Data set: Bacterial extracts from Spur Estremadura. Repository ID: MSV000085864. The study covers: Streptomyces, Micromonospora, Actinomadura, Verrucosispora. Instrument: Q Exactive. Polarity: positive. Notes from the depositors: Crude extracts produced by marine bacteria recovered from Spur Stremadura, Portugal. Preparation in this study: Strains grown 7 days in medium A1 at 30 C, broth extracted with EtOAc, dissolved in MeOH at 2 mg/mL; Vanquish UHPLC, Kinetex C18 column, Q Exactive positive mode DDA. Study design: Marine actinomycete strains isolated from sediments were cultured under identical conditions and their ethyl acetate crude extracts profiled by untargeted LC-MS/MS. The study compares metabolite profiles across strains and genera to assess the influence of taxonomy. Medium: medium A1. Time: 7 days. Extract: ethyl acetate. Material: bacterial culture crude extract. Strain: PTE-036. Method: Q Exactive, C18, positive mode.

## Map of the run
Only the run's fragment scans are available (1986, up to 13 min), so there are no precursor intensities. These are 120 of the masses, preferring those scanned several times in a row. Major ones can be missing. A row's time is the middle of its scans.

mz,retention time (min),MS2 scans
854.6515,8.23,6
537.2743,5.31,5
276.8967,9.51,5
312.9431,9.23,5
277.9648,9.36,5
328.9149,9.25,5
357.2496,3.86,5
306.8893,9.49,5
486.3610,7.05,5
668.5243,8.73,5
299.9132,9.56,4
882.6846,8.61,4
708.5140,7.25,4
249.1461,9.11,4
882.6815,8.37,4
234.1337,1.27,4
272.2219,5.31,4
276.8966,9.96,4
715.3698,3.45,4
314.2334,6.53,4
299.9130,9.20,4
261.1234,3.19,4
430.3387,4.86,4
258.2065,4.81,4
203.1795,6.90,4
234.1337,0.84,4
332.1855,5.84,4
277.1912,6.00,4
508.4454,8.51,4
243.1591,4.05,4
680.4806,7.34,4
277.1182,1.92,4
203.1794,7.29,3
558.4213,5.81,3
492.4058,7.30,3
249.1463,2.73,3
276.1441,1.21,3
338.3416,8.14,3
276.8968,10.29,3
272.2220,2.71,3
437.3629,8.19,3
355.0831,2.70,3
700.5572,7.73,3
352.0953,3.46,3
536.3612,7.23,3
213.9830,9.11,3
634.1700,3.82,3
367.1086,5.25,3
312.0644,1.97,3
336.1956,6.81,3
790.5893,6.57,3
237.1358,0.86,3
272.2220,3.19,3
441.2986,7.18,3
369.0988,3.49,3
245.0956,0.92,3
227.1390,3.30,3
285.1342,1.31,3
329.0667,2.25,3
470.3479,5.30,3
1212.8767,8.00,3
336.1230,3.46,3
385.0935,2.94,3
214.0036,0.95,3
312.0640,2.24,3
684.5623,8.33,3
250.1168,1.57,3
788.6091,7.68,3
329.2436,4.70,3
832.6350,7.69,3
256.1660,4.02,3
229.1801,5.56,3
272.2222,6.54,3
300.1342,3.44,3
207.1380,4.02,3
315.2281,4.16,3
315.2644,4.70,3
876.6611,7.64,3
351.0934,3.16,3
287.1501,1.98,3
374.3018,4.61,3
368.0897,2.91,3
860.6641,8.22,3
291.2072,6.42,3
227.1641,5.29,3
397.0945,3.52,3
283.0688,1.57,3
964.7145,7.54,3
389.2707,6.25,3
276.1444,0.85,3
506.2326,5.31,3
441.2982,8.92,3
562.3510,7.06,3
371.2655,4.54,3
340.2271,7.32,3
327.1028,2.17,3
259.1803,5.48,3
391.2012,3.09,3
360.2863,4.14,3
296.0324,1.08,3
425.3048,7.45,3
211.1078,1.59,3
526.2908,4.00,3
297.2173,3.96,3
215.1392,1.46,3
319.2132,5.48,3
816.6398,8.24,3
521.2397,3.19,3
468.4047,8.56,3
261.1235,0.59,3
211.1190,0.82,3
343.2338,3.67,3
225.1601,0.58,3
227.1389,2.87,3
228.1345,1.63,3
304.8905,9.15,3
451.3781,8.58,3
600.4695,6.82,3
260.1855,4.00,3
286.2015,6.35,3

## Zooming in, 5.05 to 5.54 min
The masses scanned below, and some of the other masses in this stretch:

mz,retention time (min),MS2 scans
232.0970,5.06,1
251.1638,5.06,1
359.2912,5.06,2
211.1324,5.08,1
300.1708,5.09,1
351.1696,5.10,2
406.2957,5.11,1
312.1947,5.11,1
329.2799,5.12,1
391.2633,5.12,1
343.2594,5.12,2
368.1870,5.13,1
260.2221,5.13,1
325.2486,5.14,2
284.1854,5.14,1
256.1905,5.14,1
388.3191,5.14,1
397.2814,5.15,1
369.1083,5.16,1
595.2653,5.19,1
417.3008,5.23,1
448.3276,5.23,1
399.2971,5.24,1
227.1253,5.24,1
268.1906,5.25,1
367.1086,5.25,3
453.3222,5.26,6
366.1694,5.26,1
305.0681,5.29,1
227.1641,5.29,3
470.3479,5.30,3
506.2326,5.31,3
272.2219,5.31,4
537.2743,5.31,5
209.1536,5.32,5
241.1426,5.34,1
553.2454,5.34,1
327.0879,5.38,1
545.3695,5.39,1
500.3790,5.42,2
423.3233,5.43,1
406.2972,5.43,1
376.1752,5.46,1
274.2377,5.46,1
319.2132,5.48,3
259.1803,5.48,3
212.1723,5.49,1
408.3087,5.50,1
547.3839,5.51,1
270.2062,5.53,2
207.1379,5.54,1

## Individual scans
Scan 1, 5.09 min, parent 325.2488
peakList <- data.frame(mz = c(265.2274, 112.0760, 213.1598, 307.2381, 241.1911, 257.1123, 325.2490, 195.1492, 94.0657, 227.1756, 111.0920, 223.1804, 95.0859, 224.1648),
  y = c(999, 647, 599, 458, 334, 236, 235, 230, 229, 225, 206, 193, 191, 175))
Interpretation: Ion formula C18H33N2O3+; adduct and structure open. (p = 1.00).
Fragment ions:
m/z 94.0657 C6H8N+
m/z 95.0859 C7H11+
m/z 111.0920 C6H11N2+
m/z 112.0760 C6H10NO+
m/z 195.1492 C11H19N2O+ loss of C7H14O2
m/z 213.1598 C11H21N2O2+ loss of C7H12O
m/z 223.1804 C13H23N2O+ loss of C5H10O2
m/z 224.1648 C13H22NO2+ loss of C5H11NO
m/z 227.1756 C12H23N2O2+ loss of C6H10O
m/z 241.1911 C13H25N2O2+ loss of C5H8O
m/z 265.2274 C16H29N2O+ loss of C2H4O2
m/z 307.2381 C18H31N2O2+ loss of H2O
m/z 325.2490 precursor

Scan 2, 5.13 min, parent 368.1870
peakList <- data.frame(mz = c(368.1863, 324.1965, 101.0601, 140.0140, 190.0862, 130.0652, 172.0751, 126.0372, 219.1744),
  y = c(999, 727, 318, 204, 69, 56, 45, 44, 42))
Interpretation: Best ion formula, uncertain: C22H26NO4+. (p = 0.62).
Fragment ions:
m/z 101.0601 C5H9O2+
m/z 130.0652 C9H8N+
m/z 172.0751 C11H10NO+ loss of C11H16O3
m/z 190.0862 C11H12NO2+ loss of C11H14O2
m/z 324.1965 C21H26NO2+ loss of CO2
m/z 368.1863 precursor

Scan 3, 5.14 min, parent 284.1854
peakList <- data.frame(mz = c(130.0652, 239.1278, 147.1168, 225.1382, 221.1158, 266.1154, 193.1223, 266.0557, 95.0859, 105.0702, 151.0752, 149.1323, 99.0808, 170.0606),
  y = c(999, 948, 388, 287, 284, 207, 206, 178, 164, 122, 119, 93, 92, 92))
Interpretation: Ion formula C15H26NO4+; adduct and structure open. (p = 0.97).
Fragment ions:
m/z 95.0859 C7H11+ loss of C8H15NO4
m/z 99.0808 C6H11O+ loss of C9H15NO3
m/z 105.0702 C8H9+ loss of C7H17NO4
m/z 130.0652 C9H8N+
m/z 147.1168 C11H15+ loss of C4H11NO4
m/z 149.1323 C11H17+ loss of C4H9NO4
m/z 151.0752 C9H11O2+ loss of C6H15NO2
m/z 193.1223 C12H17O2+ loss of C3H9NO2
m/z 239.1278 C13H19O4+ loss of C2H7N

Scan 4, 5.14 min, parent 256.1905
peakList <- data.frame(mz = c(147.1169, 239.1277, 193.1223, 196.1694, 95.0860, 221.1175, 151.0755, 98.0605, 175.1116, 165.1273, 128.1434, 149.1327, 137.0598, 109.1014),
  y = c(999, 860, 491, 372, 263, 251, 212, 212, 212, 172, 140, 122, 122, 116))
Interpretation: Ion formula C14H26NO3+; adduct and structure open. (p = 0.99).
Fragment ions:
m/z 95.0860 C7H11+ loss of C7H15NO3
m/z 109.1014 C8H13+ loss of C6H13NO3
m/z 137.0598 C8H9O2+
m/z 147.1169 C11H15+
m/z 149.1327 C11H17+ loss of C3H9NO3
m/z 165.1273 C11H17O+ loss of C3H9NO2
m/z 175.1116 C12H15O+
m/z 193.1223 C12H17O2+
m/z 196.1694 C12H22NO+ loss of C2H4O2

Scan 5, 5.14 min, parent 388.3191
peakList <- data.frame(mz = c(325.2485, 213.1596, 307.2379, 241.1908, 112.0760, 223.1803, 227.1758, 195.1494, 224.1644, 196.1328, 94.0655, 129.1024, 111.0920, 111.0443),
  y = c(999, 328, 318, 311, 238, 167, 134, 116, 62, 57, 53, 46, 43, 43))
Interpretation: Fragments with one fitting formula: 112.0760 C6H10NO+, 94.0655 C6H8N+. Formula: undetermined. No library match.

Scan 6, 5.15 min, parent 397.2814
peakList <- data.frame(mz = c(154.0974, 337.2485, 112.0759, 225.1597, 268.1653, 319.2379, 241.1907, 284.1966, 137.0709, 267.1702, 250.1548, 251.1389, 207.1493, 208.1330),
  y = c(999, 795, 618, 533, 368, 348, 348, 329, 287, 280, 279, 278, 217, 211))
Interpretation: Fragments with one fitting formula: 154.0974 C7H12N3O+, 137.0709 C7H9N2O+, 112.0759 C6H10NO+. Candidate ion formulas, none certain: C20H37N4O4+ 0.33. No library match.

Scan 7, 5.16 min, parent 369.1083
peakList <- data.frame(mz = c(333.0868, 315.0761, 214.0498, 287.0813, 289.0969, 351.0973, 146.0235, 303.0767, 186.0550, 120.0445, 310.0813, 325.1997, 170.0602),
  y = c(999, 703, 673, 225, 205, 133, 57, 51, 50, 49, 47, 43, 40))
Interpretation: Likely formula C19H16N2O6 ([M+H]+, ion C19H17N2O6+). (p = 0.90).
Fragment ions:
m/z 120.0445 C7H6NO+
m/z 170.0602 C11H8NO+ loss of C8H9NO5
m/z 186.0550 C11H8NO2+ loss of C8H9NO4
m/z 214.0498 C12H8NO3+ loss of C7H9NO3
m/z 287.0813 C18H11N2O2+
m/z 289.0969 C18H13N2O2+ loss of CH4O4
m/z 303.0767 C18H11N2O3+
m/z 315.0761 C19H11N2O3+ loss of 3 H2O
m/z 333.0868 C19H13N2O4+ loss of 2 H2O
m/z 351.0973 C19H15N2O5+ loss of H2O

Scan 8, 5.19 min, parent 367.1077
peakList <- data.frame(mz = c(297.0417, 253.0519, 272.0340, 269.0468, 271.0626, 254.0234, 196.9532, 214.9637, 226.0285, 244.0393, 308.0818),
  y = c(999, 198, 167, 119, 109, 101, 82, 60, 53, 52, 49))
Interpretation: Reads as iron adduct ion (FeC16H25NO5+). (p = 0.85)

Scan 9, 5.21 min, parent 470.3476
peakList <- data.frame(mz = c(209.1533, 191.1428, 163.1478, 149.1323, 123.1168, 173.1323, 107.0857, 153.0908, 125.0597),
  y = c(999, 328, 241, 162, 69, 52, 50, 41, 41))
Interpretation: Likely formula C26H44O6 ([M+NH4]+, ion C26H48NO6+). (p = 0.95).
Fragment ions:
m/z 107.0857 C8H11+
m/z 123.1168 C9H15+
m/z 125.0597 C7H9O2+
m/z 149.1323 C11H17+
m/z 153.0908 C9H13O2+
m/z 163.1478 C12H19+
m/z 173.1323 C13H17+
m/z 191.1428 C13H19O+
m/z 209.1533 C13H21O2+

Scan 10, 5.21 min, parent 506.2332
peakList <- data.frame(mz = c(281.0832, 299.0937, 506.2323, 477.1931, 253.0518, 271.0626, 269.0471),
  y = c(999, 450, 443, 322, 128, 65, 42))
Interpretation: Candidate ion formulas, none certain: C33H32NO4+ 0.55. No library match.

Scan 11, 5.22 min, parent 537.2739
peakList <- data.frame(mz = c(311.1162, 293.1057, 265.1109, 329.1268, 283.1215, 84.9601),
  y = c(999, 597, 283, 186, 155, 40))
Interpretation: Candidate ion formulas, none certain: C32H38N2NaO4+ 0.34. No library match.

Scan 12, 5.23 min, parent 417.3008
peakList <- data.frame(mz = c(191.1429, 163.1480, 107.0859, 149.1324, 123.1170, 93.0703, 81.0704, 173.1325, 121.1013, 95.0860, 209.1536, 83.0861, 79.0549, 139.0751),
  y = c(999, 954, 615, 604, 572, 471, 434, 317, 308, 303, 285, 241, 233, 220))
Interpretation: Precursor ion composition C26H41O4+; no structure assigned.
Fragment ions:
m/z 79.0549 C6H7+
m/z 81.0704 C6H9+
m/z 83.0861 C6H11+
m/z 93.0703 C7H9+
m/z 95.0860 C7H11+
m/z 107.0859 C8H11+
m/z 121.1013 C9H13+
m/z 123.1170 C9H15+
m/z 139.0751 C8H11O2+
m/z 149.1324 C11H17+
m/z 163.1480 C12H19+
m/z 173.1325 C13H17+
m/z 191.1429 C13H19O+
m/z 209.1536 C13H21O2+

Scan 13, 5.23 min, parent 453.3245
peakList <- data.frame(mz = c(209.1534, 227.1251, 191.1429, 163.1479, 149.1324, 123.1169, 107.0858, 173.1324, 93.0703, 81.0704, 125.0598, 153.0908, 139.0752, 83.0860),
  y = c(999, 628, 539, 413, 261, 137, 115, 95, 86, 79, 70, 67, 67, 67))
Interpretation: Appears at about the same time as scan 9, and the two masses fit one molecule, C26H44O6, as [M+NH4]+ there and [M+H]+ here. From this scan alone: Fragments with one fitting formula: 173.1324 C13H17+, 163.1479 C12H19+, 149.1324 C11H17+, 125.0598 C7H9O2+, 123.1169 C9H15+, 107.0858 C8H11+, 93.0703 C7H9+, 83.0860 C6H11+, 81.0704 C6H9+. Formula: undetermined. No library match.

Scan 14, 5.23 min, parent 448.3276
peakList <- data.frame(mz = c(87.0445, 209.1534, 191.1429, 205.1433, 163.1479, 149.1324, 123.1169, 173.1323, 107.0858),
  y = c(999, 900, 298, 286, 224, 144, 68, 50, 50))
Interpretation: Best ion formula, uncertain: C23H46NO7+. (p = 0.58).
Fragment ions:
m/z 87.0445 C4H7O2+
m/z 107.0858 C8H11+
m/z 123.1169 C9H15+
m/z 149.1324 C11H17+
m/z 163.1479 C12H19+
m/z 173.1323 C13H17+
m/z 191.1429 C13H19O+
m/z 205.1433 C10H21O4+
m/z 209.1534 C13H21O2+

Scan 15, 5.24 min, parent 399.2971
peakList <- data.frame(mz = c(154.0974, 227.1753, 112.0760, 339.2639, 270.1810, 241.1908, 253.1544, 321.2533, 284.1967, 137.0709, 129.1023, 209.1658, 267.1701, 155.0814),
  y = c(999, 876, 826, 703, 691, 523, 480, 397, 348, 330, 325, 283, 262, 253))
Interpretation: Fragments with one fitting formula: 155.0814 C7H11N2O2+, 154.0974 C7H12N3O+, 137.0709 C7H9N2O+, 129.1023 C6H13N2O+, 112.0760 C6H10NO+. Candidate ion formulas, none certain: C20H39N4O4+ 0.33. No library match.

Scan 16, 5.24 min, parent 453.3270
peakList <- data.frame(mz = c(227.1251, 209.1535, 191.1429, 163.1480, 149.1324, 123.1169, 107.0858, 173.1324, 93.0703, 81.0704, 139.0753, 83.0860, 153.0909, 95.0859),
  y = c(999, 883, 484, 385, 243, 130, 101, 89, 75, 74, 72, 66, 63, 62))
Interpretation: Appears at about the same time as scan 9, and the two masses fit one molecule, C26H44O6, as [M+NH4]+ there and [M+H]+ here. From this scan alone: Fragments with one fitting formula: 173.1324 C13H17+, 163.1480 C12H19+, 149.1324 C11H17+, 123.1169 C9H15+, 107.0858 C8H11+, 95.0859 C7H11+, 93.0703 C7H9+, 83.0860 C6H11+, 81.0704 C6H9+. Formula: undetermined. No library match.

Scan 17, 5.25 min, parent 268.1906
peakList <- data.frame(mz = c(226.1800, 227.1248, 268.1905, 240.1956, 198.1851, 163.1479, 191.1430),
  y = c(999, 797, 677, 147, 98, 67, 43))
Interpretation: Ion formula C15H26NO3+; adduct and structure open. (p = 0.99).
Fragment ions:
m/z 163.1479 C12H19+ loss of C3H7NO3
m/z 191.1430 C13H19O+ loss of C2H7NO2
m/z 198.1851 C12H24NO+ loss of C3H2O2
m/z 226.1800 C13H24NO2+ loss of C2H2O
m/z 240.1956 C14H26NO2+ loss of CO
m/z 268.1905 precursor

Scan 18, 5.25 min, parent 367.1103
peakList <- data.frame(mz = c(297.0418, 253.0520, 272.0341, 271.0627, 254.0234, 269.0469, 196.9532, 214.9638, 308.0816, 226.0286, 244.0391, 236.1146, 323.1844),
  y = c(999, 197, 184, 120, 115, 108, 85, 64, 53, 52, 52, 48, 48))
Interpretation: Reads as iron adduct ion (FeC16H25NO5+). (p = 0.85)

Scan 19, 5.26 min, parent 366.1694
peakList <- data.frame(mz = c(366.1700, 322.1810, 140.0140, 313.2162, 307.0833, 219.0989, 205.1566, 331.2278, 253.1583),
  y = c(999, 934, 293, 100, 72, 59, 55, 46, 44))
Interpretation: Best ion formula, uncertain: C22H24NO4+. (p = 0.59).
Fragment ions:
m/z 253.1583 C18H21O+ loss of C4H3NO3
m/z 322.1810 C21H24NO2+ loss of CO2
m/z 366.1700 precursor

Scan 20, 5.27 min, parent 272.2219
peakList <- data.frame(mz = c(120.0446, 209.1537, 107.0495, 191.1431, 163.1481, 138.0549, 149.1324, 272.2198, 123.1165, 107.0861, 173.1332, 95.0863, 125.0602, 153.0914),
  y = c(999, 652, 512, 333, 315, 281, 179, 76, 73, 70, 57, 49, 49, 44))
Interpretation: Likely formula C15H26O3 ([M+NH4]+, ion C15H30NO3+). (p = 0.90).
Fragment ions:
m/z 95.0863 C7H11+ loss of C8H19NO3
m/z 107.0495 C7H7O+
m/z 107.0861 C8H11+
m/z 123.1165 C9H15+ loss of C6H15NO3
m/z 125.0602 C7H9O2+
m/z 149.1324 C11H17+
m/z 163.1481 C12H19+
m/z 173.1332 C13H17+
m/z 191.1431 C13H19O+
m/z 209.1537 C13H21O2+
m/z 272.2198 precursor

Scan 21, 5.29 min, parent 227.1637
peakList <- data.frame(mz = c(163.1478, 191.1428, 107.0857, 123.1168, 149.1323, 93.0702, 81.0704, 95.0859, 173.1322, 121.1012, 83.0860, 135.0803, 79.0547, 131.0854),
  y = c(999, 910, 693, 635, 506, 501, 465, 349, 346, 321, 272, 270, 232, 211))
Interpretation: Ion formula C13H23O3+; adduct and structure open. (p = 1.00).
Fragment ions:
m/z 79.0547 C6H7+ loss of C7H16O3
m/z 81.0704 C6H9+ loss of C7H14O3
m/z 83.0860 C6H11+ loss of C7H12O3
m/z 93.0702 C7H9+ loss of C6H14O3
m/z 95.0859 C7H11+ loss of C6H12O3
m/z 107.0857 C8H11+ loss of C5H12O3
m/z 121.1012 C9H13+ loss of C4H10O3
m/z 123.1168 C9H15+ loss of C4H8O3
m/z 131.0854 C10H11+
m/z 149.1323 C11H17+ loss of C2H6O3
m/z 163.1478 C12H19+ loss of CH2O2 + H2O
m/z 173.1322 C13H17+ loss of 3 H2O
m/z 191.1428 C13H19O+ loss of 2 H2O

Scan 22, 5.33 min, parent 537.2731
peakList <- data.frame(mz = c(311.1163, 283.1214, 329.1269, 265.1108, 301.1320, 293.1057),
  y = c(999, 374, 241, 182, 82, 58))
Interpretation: Candidate ion formulas, none certain: C25H45O10S+ 0.58. The first would be C25H44O10S as [M+H]+. Under C25H45O10S+: assigned ions: 329.1269 C12H25O8S+, 311.1163 C12H23O7S+, 301.1320 C11H25O7S+, 293.1057 C12H21O6S+, 283.1214 C11H23O6S+, 265.1108 C11H21O5S+. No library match.

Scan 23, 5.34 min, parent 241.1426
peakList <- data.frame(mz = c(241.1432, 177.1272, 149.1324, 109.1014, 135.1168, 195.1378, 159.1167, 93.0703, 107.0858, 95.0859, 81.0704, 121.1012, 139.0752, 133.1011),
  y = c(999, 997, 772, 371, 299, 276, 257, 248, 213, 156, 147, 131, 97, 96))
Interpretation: Likely formula C13H20O4 ([M+H]+, ion C13H21O4+). (p = 0.80).
Fragment ions:
m/z 81.0704 C6H9+ loss of C7H12O4
m/z 93.0703 C7H9+ loss of C6H12O4
m/z 95.0859 C7H11+ loss of C6H10O4
m/z 107.0858 C8H11+ loss of C5H10O4
m/z 109.1014 C8H13+ loss of C5H8O4
m/z 121.1012 C9H13+ loss of C4H8O4
m/z 133.1011 C10H13+ loss of C3H8O4
m/z 135.1168 C10H15+ loss of C3H6O4
m/z 139.0752 C8H11O2+ loss of C5H10O2
m/z 149.1324 C11H17+ loss of C2H4O4
m/z 159.1167 C12H15+
m/z 177.1272 C12H17O+ loss of CH2O2 + H2O
m/z 195.1378 C12H19O2+ loss of CH2O2
m/z 241.1432 precursor
Candidates for C13H20O4 [M+H]+, with the chance of each:
4-heptyl-3,3a,4,6a-tetrahydrofuro[2,3-c]furan-2,6-dione, CCCCCCCC1OC(=O)C2OC(=O)CC12: 11%
something else: 89%

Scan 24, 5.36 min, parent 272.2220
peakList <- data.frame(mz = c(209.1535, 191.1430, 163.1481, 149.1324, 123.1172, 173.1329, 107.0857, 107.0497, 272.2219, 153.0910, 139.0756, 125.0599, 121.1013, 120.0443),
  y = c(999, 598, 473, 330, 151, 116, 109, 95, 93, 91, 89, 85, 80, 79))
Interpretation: Level 3: related to the [M+NH4]+ ion of 2-(6-hydroxy-6-methyloctyl)-2H-furan-5-one, CCC(C)(O)CCCCCC1C=CC(=O)O1, with +C2H4 (+28.0313 Da). So [M+NH4]+ of C15H26O3. The scaffold is a hypothesis.
Fragment ions:
m/z 107.0497 C7H7O+
m/z 107.0857 C8H11+
m/z 121.1013 C9H13+
m/z 123.1172 C9H15+ loss of C6H15NO3
m/z 125.0599 C7H9O2+
m/z 139.0756 C8H11O2+
m/z 149.1324 C11H17+
m/z 163.1481 C12H19+
m/z 173.1329 C13H17+
m/z 191.1430 C13H19O+
m/z 209.1535 C13H21O2+
m/z 272.2219 precursor

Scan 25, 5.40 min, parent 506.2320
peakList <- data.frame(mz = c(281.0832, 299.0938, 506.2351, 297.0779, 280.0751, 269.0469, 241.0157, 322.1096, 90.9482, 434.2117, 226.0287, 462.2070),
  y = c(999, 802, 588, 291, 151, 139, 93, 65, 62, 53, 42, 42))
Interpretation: Candidate ion formulas, none certain: C25H36N3O6S+ 0.31. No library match.

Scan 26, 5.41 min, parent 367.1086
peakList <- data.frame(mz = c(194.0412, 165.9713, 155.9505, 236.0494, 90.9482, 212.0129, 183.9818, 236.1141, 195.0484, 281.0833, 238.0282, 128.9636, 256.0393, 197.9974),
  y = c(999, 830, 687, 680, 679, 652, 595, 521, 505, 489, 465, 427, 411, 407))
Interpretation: Reads as iron adduct ion (FeC16H25NO5+). (p = 0.84)

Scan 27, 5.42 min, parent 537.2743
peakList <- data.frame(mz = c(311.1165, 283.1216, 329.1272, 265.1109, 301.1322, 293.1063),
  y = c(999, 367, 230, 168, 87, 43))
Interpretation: Candidate ion formulas, none certain: C26H41N4O6S+ 0.13. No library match.

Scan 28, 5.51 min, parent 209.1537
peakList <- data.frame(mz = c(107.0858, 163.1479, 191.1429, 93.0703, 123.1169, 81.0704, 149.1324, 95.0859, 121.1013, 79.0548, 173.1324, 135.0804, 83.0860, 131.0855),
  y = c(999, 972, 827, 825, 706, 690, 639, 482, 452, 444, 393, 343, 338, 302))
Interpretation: Ion formula C13H21O2+; adduct and structure open. (p = 1.00).
Fragment ions:
m/z 79.0548 C6H7+ loss of C7H14O2
m/z 81.0704 C6H9+ loss of C7H12O2
m/z 83.0860 C6H11+ loss of C7H10O2
m/z 93.0703 C7H9+ loss of C6H12O2
m/z 95.0859 C7H11+ loss of C6H10O2
m/z 107.0858 C8H11+ loss of C5H10O2
m/z 121.1013 C9H13+ loss of C4H8O2
m/z 123.1169 C9H15+ loss of C4H6O2
m/z 131.0855 C10H11+
m/z 135.0804 C9H11O+ loss of C4H10O
m/z 149.1324 C11H17+ loss of C2H4O2
m/z 163.1479 C12H19+ loss of CH2O2
m/z 173.1324 C13H17+ loss of 2 H2O
m/z 191.1429 C13H19O+ loss of H2O

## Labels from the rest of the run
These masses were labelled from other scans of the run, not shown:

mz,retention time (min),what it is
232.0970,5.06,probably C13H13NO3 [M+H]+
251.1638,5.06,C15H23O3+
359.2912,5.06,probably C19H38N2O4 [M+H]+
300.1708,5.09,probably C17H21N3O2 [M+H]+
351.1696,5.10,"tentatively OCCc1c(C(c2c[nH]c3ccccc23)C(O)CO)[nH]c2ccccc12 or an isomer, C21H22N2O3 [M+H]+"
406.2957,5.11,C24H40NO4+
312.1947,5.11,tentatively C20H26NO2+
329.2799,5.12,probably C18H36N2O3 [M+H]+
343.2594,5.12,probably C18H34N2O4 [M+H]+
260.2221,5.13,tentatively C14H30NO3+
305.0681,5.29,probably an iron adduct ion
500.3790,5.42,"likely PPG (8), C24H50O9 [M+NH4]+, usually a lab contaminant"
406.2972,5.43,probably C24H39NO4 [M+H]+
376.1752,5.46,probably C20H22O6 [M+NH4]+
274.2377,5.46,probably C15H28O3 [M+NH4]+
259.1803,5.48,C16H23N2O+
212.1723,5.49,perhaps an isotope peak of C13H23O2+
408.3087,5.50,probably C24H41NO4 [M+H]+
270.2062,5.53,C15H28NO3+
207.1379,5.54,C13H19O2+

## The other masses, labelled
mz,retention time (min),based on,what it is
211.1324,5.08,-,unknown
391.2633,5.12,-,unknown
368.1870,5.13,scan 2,tentatively C22H26NO4+
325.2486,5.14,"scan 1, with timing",probably [M+H-H2O]+ of the molecule that gives 343.2594 (C18H34N2O4)
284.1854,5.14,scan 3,C15H26NO4+
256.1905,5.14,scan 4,C14H26NO3+
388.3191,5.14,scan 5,unknown
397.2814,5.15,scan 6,unknown
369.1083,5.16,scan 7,probably C19H16N2O6 [M+H]+
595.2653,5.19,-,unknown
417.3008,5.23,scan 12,C26H41O4+
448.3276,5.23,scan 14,tentatively C23H46NO7+
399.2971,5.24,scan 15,unknown
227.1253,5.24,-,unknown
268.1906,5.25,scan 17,C15H26NO3+
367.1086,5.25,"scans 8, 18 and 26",probably an iron adduct ion
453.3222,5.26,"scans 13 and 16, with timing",probably [M+H]+ of the molecule that gives 470.3479 (C26H44O6)
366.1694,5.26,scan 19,tentatively C22H24NO4+
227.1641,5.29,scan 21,C13H23O3+
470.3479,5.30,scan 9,probably C26H44O6 [M+NH4]+
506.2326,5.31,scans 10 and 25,unknown
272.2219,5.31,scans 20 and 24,probably C15H26O3 [M+NH4]+
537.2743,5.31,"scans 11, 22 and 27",unknown
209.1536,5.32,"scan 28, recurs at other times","C13H21O2+ (perhaps background, or a peak's tail)"
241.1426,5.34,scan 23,probably C13H20O4 [M+H]+
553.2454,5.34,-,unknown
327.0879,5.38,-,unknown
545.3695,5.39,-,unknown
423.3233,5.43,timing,probably [M+NH4]+ of the molecule that gives 406.2972 (C24H39NO4)
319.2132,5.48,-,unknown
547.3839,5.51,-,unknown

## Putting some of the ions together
- At 5.12 min, 2 masses probably come from one molecule, C18H34N2O4: 343.2594 [M+H]+ and 325.2486 [M+H-H2O]+.
- At 5.30 min, 2 masses probably come from one molecule, C26H44O6: 470.3479 [M+NH4]+ and 453.3222 [M+H]+.
- At 5.43 min, 2 masses probably come from one molecule, C24H39NO4: 406.2972 [M+H]+ and 423.3233 [M+NH4]+.